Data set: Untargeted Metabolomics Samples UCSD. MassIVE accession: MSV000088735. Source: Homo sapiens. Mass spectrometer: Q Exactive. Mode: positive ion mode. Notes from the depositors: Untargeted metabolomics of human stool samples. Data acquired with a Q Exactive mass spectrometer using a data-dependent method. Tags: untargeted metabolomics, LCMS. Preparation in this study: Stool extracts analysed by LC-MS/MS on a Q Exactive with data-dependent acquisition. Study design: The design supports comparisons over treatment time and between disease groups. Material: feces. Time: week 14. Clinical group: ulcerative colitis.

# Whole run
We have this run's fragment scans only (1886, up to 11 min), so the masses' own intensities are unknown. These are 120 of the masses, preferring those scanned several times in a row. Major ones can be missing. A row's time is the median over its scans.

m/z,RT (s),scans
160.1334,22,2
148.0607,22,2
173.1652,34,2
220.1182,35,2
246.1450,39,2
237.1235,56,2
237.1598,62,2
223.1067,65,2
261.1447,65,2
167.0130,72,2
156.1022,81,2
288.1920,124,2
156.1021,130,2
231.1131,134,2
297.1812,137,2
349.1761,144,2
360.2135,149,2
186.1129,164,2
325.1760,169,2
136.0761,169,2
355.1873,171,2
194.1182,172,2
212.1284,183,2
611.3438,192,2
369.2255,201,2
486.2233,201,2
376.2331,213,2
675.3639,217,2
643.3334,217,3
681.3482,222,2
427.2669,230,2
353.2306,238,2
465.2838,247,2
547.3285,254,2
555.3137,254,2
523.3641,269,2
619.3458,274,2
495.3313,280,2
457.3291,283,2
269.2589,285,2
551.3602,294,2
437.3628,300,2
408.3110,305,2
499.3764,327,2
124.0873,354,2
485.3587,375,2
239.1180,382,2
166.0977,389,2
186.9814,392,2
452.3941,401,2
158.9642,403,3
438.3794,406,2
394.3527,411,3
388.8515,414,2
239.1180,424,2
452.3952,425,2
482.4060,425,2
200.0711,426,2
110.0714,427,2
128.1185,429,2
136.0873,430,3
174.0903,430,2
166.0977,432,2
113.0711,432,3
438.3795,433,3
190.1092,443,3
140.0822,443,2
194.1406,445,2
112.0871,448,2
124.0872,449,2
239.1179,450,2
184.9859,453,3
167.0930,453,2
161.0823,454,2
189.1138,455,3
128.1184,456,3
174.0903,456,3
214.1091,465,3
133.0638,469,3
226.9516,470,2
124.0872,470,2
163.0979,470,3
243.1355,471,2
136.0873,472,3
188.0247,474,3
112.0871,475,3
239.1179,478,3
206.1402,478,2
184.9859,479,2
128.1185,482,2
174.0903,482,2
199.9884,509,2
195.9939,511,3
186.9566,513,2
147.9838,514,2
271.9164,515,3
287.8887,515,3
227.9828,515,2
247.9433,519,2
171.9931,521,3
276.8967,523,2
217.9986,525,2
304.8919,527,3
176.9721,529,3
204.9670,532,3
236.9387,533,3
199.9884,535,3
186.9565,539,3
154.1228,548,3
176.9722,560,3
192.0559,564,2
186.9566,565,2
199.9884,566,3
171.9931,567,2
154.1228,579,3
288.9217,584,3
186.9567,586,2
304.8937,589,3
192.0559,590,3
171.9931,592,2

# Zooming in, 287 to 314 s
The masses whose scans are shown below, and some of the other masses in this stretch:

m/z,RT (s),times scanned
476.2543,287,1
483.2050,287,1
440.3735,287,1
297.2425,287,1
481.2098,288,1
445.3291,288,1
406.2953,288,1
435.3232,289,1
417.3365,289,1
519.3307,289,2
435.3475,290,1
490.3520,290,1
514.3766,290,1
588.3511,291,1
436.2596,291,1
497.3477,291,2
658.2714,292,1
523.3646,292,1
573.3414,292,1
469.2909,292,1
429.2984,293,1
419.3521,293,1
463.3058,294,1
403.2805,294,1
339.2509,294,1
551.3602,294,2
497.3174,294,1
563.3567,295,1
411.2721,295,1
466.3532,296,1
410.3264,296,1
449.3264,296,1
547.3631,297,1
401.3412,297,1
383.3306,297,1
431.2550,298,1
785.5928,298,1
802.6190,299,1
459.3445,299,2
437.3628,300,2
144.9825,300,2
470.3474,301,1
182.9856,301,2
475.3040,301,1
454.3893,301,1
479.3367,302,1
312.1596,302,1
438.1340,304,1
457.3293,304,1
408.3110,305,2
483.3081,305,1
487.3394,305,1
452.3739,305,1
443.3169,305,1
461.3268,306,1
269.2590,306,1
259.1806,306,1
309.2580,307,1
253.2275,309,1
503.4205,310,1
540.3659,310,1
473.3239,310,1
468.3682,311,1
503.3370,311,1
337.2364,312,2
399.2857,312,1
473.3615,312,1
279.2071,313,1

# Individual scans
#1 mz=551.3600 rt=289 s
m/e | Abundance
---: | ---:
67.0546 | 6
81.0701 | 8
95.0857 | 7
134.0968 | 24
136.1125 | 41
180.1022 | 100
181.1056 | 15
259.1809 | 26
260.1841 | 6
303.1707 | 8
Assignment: By mass alone: 136.1125 C9H14N+, 134.0968 C9H12N+, 95.0857 C7H11+, 81.0701 C6H9+, 67.0546 C5H7+. Tentative formulas, best first: C32H47N4O4+, score 0.10. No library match.

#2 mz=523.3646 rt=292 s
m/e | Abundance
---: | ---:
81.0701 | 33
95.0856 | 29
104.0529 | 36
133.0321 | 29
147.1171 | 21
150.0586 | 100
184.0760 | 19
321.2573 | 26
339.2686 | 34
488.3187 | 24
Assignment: By mass alone: 147.1171 C11H15+, 95.0856 C7H11+, 81.0701 C6H9+. No formula scored well. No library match.

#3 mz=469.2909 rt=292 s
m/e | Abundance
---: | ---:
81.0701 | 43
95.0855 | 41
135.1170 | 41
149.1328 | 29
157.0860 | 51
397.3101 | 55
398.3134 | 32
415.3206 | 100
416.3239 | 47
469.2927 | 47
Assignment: Ion formula probably C27H42NaO5+. Another ion of the same compound would help confirm this.

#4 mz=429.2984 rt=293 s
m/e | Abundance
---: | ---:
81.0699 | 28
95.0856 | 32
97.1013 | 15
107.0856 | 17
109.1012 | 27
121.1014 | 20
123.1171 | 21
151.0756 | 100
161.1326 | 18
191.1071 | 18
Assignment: Ion formula probably C27H41O4+. This scan alone may not settle the call.

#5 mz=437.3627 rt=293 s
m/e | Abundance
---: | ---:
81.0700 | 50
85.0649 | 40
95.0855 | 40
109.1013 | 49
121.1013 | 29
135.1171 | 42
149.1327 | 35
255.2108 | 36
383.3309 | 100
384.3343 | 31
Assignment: Assigned ions: 383.3309 C27H43O+, 149.1327 C11H17+, 135.1171 C10H15+, 121.1013 C9H13+, 109.1013 C8H13+, 95.0855 C7H11+. Level 3: related to the [M+H-H2O]+ ion of 5beta-Bufol, CC(CCCC(C)(O)CO)C1CCC2C3C(O)CC4CC(O)CCC4(C)C3CC(O)C12C, with +H2 (+2.0157 Da). (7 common, 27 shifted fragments) That gives C27H49O4+. The link is tentative.

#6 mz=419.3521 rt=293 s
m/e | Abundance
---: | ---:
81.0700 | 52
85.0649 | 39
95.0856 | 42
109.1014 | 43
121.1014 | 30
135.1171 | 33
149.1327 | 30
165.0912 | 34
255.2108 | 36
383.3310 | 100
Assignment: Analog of Panaxadiol (CC1(C)CCCC(C)(C2CCC3(C)C2C(O)CC2C4(C)CCC(O)C(C)(C)C4CCC23C)O1); mass difference -42.0470, -C3H6. (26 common, 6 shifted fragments) That gives C27H46O3 ([M+H]+). Treat the relationship as a lead only.

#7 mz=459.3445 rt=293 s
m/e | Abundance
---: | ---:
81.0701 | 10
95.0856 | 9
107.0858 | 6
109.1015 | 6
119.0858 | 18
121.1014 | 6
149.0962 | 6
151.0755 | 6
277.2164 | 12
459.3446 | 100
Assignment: C27H48NaO4+; most likely C27H48O4 as [M+Na]+. No structure assigned. Another ion of the same compound would help confirm this.

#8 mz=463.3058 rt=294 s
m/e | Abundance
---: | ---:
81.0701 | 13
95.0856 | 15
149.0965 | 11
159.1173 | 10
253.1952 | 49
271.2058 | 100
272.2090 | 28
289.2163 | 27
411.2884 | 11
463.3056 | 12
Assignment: C27H43O6+; most likely C27H42O6 as [M+H]+. No structure assigned.

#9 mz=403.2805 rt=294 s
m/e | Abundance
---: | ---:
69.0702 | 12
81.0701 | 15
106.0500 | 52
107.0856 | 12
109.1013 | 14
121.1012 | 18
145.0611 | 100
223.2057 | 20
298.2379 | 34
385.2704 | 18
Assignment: C20H39N2O6+; most likely C20H38N2O6 as [M+H]+. No structure assigned. Class: Carboxylic acids and derivatives.
Structure candidates for C20H38N2O6 [M+H]+, most likely first: 0.06 CCCCCCCCCCCCC(O)CC(=O)NCC(=O)NC(CO)C(=O)O (in silico) | 0.05 CC(C)CCCCCCCCCC(O)CC(=O)NCC(=O)NC(CO)C(=O)O (in silico) | 0.89 not listed

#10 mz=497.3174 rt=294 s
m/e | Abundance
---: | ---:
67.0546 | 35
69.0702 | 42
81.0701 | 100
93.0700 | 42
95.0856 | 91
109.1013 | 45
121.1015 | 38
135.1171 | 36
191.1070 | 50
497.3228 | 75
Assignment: By mass alone: 109.1013 C8H13+, 95.0856 C7H11+, 93.0700 C7H9+, 81.0701 C6H9+, 69.0702 C5H9+. Tentative formulas, best first: C33H41N2O2+, score 0.16. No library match.

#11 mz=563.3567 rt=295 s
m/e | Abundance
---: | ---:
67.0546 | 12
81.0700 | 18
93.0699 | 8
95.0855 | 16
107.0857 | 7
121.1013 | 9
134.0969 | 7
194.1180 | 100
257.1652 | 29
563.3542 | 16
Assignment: Ion formula probably C32H51O8+. This scan alone may not settle the call. Some main peaks are unassigned, so the spectrum may be mixed.

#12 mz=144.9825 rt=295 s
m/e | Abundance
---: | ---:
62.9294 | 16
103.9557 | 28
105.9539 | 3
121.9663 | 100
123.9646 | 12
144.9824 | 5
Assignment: Likely inorganic or metal-containing ion.

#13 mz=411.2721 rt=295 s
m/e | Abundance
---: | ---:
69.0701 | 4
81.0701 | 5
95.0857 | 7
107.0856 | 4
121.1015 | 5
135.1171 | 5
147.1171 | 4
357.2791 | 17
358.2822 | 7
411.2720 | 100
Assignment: By mass alone: 135.1171 C10H15+, 121.1015 C9H13+, 107.0856 C8H11+, 95.0857 C7H11+, 81.0701 C6H9+. No formula scored well. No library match.

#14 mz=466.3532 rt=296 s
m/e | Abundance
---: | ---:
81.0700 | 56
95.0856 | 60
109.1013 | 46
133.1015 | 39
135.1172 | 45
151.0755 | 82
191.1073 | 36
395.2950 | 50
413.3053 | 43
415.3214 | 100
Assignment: Ion formula C27H48NO5+; adduct and structure open.

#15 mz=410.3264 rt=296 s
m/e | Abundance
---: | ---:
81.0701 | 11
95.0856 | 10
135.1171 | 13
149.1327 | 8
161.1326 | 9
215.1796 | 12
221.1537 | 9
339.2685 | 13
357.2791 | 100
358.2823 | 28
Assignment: Assigned product ions: 357.2791 C24H37O2+, 339.2685 C24H35O+, 215.1796 C16H23+, 135.1171 C10H15+. C24H40O4, seen as [M+NH4]+. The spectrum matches Deoxycholic acid, CC(CCC(=O)O)C1CCC2C3CCC4CC(O)CCC4(C)C3CC(O)C12C (MSI level 2). The spectrum does not separate it from ChenoDeoxyCholic acid (CC(CCC(=O)O)C1CCC2C3C(O)CC4CC(O)CCC4(C)C3CCC12C).

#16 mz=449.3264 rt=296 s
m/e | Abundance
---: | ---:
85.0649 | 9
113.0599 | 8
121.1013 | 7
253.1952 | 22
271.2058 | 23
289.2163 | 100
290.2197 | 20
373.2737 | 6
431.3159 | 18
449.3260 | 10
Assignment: Ion formula C27H45O5+; adduct and structure open.

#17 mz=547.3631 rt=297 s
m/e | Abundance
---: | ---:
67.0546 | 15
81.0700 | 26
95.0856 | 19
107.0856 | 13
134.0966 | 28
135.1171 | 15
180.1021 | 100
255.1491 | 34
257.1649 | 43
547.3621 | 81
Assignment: Peaks explained: 95.0856 C7H11+, 81.0700 C6H9+. Ion formula probably C32H51O7+. Some main peaks are unassigned, so the spectrum may be mixed.

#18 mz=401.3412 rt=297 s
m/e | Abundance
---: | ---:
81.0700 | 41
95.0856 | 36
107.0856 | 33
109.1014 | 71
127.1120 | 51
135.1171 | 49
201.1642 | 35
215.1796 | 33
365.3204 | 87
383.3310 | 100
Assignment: Comes out with scan 6, and the two masses fit one molecule, C27H46O3, as [M+H]+ there and [M+H-H2O]+ here. That would make the ion C27H45O2+.

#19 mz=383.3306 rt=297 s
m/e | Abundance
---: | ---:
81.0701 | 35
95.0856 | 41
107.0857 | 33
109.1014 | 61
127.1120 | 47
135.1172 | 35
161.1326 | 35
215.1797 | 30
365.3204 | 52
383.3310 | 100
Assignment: Comes out with scan 6, and together they fit one molecule, C27H46O3, as [M+H]+ there and [M+H-2H2O]+ here. So this ion is probably C27H43O+.

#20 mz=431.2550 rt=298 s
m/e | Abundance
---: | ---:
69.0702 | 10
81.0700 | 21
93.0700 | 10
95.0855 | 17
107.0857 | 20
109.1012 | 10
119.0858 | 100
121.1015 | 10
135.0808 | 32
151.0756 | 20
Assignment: Elutes with scan 15, and together they fit one molecule, C24H40O4, as [M+NH4]+ there and [M+K]+ here. That would make the ion C24H40KO4+.

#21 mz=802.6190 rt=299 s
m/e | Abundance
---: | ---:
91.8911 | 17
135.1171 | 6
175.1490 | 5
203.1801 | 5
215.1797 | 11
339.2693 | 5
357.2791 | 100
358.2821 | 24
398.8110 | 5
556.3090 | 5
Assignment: Elutes with scan 15, and together they fit one molecule, C24H40O4, as [M+NH4]+ there and [2M+NH4]+ here. So this ion is probably C48H84NO8+.

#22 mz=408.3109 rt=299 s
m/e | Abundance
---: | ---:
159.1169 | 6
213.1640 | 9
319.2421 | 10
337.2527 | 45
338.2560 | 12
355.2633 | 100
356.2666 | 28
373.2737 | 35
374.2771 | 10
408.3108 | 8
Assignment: Precursor loses H2O + NH3 to 373.2737. [M+NH4]+ of C24H38O4; a weak lead is 7alpha-hydroxy-3-oxo-5beta-cholan-24-oate, CC(CCC(=O)O)C1CCC2C3C(O)CC4CC(=O)CCC4(C)C3CCC12C or something close to it. Class: Steroids and steroid derivatives.

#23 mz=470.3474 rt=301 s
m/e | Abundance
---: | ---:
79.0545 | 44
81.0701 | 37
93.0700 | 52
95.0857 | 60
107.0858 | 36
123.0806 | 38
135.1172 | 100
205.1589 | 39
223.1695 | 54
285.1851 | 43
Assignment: Ion formula probably C26H48NO6+. Class: Fatty Acyls. This scan alone may not settle the call.

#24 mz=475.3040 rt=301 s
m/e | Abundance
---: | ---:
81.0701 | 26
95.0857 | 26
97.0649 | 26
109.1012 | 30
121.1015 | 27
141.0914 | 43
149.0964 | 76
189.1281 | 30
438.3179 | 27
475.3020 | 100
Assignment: By mass alone: 149.0964 C10H13O+, 141.0914 C8H13O2+, 121.1015 C9H13+, 109.1012 C8H13+, 97.0649 C6H9O+. No formula scored well. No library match.

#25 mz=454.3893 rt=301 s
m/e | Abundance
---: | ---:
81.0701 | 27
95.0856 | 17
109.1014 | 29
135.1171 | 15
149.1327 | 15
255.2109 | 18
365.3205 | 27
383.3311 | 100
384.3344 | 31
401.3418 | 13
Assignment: Elutes with scan 7, and together they fit one molecule, C27H48O4, as [M+Na]+ there and [M+NH4]+ here. So this ion is probably C27H52NO4+.
Structure candidates for C27H48O4 [M+NH4]+, most likely first: 0.11 Cholestane-3,7,12,25-tetrol, CC(CCCC(C)(C)O)C1CCC2C3C(O)CC4CC(O)CCC4(C)C3CC(O)C12C | 0.08 5beta-cholestane-3alpha,7alpha,12alpha,26-tetrol, CC(CO)CCCC(C)C1CCC2C3C(O)CC4CC(O)CCC4(C)C3CC(O)C12C | 0.05 5beta-cholestane-3alpha,7alpha,12alpha,24-tetrol, CC(C)C(O)CCC(C)C1CCC2C3C(O)CC4CC(O)CCC4(C)C3CC(O)C12C | 0.03 5beta-Cholestane-3alpha,7alpha,12alpha,23-tetrol, CC(C)CC(O)CC(C)C1CCC2C3C(O)CC4CC(O)CCC4(C)C3CC(O)C12C | 0.73 not listed

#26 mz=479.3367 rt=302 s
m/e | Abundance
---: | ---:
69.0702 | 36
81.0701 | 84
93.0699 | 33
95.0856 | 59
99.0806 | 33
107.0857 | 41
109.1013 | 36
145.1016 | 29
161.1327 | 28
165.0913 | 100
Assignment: Ion formula probably C28H47O6+.

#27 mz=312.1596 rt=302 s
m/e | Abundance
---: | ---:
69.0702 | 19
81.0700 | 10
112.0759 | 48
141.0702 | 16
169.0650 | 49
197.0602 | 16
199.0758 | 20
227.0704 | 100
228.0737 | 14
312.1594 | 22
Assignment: Tentatively Piperettine, O=C(C=CC=CC=Cc1ccc2c(c1)OCO2)N1CCCCC1 (C19H21NO3, [M+H]+). Class: Benzodioxoles.
Structure candidates for C19H21NO3 [M+H]+, most likely first: 0.70 Piperettine, O=C(C=CC=CC=Cc1ccc2c(c1)OCO2)N1CCCCC1 | 0.30 not listed

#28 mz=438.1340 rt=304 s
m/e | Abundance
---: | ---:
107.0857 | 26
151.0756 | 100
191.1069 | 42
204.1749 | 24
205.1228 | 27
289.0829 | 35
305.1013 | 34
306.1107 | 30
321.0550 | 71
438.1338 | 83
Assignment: By mass alone: 151.0756 C9H11O2+, 107.0857 C8H11+. Tentative formulas, best first: C19H24N3O7S+, score 0.29. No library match.

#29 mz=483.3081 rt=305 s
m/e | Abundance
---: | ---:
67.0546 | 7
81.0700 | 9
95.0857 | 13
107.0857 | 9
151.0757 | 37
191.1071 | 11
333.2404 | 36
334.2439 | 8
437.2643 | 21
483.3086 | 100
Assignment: Ion formula probably C28H44NaO5+. This scan alone may not settle the call.

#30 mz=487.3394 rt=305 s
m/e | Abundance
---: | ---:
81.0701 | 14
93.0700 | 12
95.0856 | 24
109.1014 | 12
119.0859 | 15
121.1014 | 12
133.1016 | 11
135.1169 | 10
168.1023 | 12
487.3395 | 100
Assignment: C28H48NaO5+; most likely C28H48O5 as [M+Na]+. No structure assigned. Another ion of the same compound would help confirm this.

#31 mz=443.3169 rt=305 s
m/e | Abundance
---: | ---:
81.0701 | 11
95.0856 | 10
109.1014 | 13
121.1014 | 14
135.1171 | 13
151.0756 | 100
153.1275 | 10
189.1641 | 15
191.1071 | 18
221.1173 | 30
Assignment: Ion formula C28H43O4+; adduct and structure open. Class: Prenol lipids.

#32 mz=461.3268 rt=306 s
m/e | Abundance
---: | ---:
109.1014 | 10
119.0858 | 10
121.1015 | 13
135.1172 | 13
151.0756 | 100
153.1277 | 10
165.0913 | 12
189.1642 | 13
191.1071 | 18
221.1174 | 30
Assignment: Fragments: 221.1174 C13H17O3+, 191.1071 C12H15O2+, 189.1642 C14H21+, 151.0756 C9H11O2+, 135.1172 C10H15+, 121.1015 C9H13+. Ion formula C28H45O5+; adduct and structure open. Class: Prenol lipids.

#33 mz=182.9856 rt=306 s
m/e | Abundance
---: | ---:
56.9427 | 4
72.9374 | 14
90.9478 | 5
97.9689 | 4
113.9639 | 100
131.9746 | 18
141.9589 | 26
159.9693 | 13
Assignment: Likely inorganic or metal-containing ion.

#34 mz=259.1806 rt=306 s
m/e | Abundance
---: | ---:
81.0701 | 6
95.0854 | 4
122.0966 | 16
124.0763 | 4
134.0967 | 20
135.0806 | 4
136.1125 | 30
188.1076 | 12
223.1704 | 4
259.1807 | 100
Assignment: Ion formula C16H23N2O+; adduct and structure open.
Structure candidates for C16H22N2O [M+H]+, most likely first: 0.12 COc1ccc(NC2NCCC3=C2CCCC3)cc1 | 0.88 not listed

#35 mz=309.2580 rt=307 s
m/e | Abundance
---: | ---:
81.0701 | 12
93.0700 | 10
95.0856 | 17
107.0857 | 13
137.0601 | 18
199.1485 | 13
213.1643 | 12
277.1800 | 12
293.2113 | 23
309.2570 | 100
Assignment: Ion formula probably C23H33+. The call may need more than this one scan.

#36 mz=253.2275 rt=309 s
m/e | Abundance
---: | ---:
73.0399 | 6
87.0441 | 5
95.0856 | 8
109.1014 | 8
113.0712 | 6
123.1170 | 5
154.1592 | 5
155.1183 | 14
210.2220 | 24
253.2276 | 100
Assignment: Precursor loses HNCO to 210.2220. Ion formula probably C15H29N2O+.

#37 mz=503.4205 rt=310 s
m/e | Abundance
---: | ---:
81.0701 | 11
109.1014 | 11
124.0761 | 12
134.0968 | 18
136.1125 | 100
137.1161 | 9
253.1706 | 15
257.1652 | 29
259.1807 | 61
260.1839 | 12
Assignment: Ion formula probably C31H55N2O3+. This scan alone may not settle the call.

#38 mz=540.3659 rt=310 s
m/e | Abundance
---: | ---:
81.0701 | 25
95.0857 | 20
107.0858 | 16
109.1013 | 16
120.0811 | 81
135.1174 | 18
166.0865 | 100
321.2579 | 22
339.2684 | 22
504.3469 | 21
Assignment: Peaks explained: 321.2579 C24H33+, 166.0865 C9H12NO2+, 120.0811 C8H10N+, 81.0701 C6H9+. Phenylalanine conjugated chenodeoxycholic acid, CC(CCC(=O)NC(Cc1ccccc1)C(=O)O)C1CCC2C3C(O)CC4CC(O)CCC4(C)C3CCC12C or a close isomer (C33H49NO5, [M+H]+). Class: Steroids and steroid derivatives.

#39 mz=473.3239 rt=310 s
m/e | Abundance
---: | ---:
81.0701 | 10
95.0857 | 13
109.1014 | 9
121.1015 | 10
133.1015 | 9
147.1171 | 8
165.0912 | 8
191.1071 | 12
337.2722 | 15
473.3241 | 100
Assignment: C27H46NaO5+; most likely C27H46O5 as [M+Na]+. No structure assigned. This scan alone may not settle the call.

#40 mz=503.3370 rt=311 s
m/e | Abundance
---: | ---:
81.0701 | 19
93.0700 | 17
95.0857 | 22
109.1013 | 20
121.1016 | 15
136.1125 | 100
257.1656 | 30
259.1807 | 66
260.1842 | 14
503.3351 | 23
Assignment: By mass alone: 136.1125 C9H14N+, 109.1013 C8H13+, 95.0857 C7H11+, 93.0700 C7H9+, 81.0701 C6H9+. No formula scored well. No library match.

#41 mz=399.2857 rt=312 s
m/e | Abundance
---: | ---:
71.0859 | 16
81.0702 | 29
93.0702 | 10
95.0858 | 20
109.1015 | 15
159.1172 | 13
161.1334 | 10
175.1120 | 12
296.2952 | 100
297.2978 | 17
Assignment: Ion formula probably C21H39N2O5+. Another ion of the same compound would help confirm this.

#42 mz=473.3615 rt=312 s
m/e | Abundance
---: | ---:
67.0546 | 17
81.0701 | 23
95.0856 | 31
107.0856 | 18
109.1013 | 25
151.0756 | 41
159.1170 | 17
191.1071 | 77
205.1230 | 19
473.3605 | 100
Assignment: Ion formula probably C30H49O4+. This scan alone may not settle the call.

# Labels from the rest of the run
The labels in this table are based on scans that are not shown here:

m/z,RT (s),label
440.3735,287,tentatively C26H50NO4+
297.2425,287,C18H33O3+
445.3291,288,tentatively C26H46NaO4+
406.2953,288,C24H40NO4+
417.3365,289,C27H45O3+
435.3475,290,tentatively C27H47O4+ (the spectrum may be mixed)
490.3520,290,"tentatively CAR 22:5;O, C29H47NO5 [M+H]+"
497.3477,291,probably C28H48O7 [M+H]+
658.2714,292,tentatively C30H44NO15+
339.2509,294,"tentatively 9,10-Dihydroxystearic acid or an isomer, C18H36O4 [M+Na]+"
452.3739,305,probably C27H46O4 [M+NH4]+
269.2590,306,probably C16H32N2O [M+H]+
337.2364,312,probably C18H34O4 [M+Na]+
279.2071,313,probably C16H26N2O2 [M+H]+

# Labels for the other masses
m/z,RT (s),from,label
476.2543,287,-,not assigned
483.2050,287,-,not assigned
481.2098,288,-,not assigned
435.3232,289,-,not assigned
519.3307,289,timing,probably [M+Na]+ of the molecule that gives 497.3477 (C28H48O7)
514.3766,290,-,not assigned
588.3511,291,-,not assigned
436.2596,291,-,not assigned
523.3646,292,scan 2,not assigned
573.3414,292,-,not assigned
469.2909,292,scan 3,tentatively C27H42NaO5+
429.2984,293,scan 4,tentatively C27H41O4+
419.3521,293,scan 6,probably C27H46O3 [M+H]+
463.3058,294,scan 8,probably C27H42O6 [M+H]+
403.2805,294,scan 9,probably C20H38N2O6 [M+H]+
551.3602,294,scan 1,not assigned
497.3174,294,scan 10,not assigned
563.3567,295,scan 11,tentatively C32H51O8+ (the spectrum may be mixed)
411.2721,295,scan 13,not assigned
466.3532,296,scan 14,C27H48NO5+
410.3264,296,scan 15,"putatively Deoxycholic acid or an isomer, C24H40O4 [M+NH4]+"
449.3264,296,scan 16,C27H45O5+
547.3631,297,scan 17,tentatively C32H51O7+ (the spectrum may be mixed)
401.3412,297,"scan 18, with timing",probably [M+H-H2O]+ of the molecule that gives 419.3521 (C27H46O3)
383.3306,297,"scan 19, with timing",probably [M+H-2H2O]+ of the molecule that gives 419.3521 (C27H46O3)
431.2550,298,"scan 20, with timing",probably [M+K]+ of the molecule that gives 410.3264 (putatively Deoxycholic acid or an isomer)
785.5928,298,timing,probably [2M+H]+ of the molecule that gives 410.3264 (putatively Deoxycholic acid or an isomer)
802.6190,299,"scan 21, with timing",probably [2M+NH4]+ of the molecule that gives 410.3264 (putatively Deoxycholic acid or an isomer)
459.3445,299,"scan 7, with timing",probably [M+Na]+ of the molecule that gives 454.3893 (C27H48O4)
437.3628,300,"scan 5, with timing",probably [M+H]+ of the molecule that gives 454.3893 (C27H48O4)
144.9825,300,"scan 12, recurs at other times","probably an inorganic or metal-containing ion (perhaps background, or a peak's tail)"
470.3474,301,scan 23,tentatively C26H48NO6+
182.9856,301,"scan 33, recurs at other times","probably an inorganic or metal-containing ion (perhaps background, or a peak's tail)"
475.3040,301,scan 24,not assigned
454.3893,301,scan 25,probably C27H48O4 [M+NH4]+
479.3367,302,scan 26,tentatively C28H47O6+
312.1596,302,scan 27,"tentatively Piperettine, C19H21NO3 [M+H]+"
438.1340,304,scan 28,not assigned
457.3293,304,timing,probably [M+Na]+ of the molecule that gives 452.3739 (C27H46O4)
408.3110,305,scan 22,"tentatively 7alpha-hydroxy-3-oxo-5beta-cholan-24-oate or an isomer, C24H38O4 [M+NH4]+"
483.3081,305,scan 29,tentatively C28H44NaO5+
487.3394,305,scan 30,probably C28H48O5 [M+Na]+
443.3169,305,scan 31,C28H43O4+
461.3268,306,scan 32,C28H45O5+
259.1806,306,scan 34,C16H23N2O+
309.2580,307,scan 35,tentatively C23H33+
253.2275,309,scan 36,tentatively C15H29N2O+
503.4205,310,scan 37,tentatively C31H55N2O3+
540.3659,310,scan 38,"Phenylalanine conjugated chenodeoxycholic acid or an isomer, C33H49NO5 [M+H]+"
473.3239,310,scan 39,probably C27H46O5 [M+Na]+
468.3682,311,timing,probably [M+NH4]+ of the molecule that gives 473.3239 (C27H46O5)
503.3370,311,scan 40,not assigned
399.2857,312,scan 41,tentatively C21H39N2O5+
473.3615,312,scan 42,tentatively C30H49O4+

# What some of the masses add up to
- At 291 s, 2 masses probably come from one molecule, C28H48O7: 497.3477 [M+H]+ and 519.3307 [M+Na]+.
- At 293 s, 3 masses probably come from one molecule, C27H46O3: 419.3521 [M+H]+, 401.3412 [M+H-H2O]+ and 383.3306 [M+H-2H2O]+.
- At 296 s, 4 masses probably come from one molecule, putatively Deoxycholic acid or an isomer (C24H40O4): 410.3264 [M+NH4]+, 431.2550 [M+K]+, 785.5928 [2M+H]+ and 802.6190 [2M+NH4]+.
- At 301 s, 3 masses probably come from one molecule, C27H48O4: 454.3893 [M+NH4]+, 437.3628 [M+H]+ and 459.3445 [M+Na]+.
- At 305 s, 2 masses probably come from one molecule, C27H46O4: 452.3739 [M+NH4]+ and 457.3293 [M+Na]+.
- At 310 s, 2 masses probably come from one molecule, C27H46O5: 473.3239 [M+Na]+ and 468.3682 [M+NH4]+.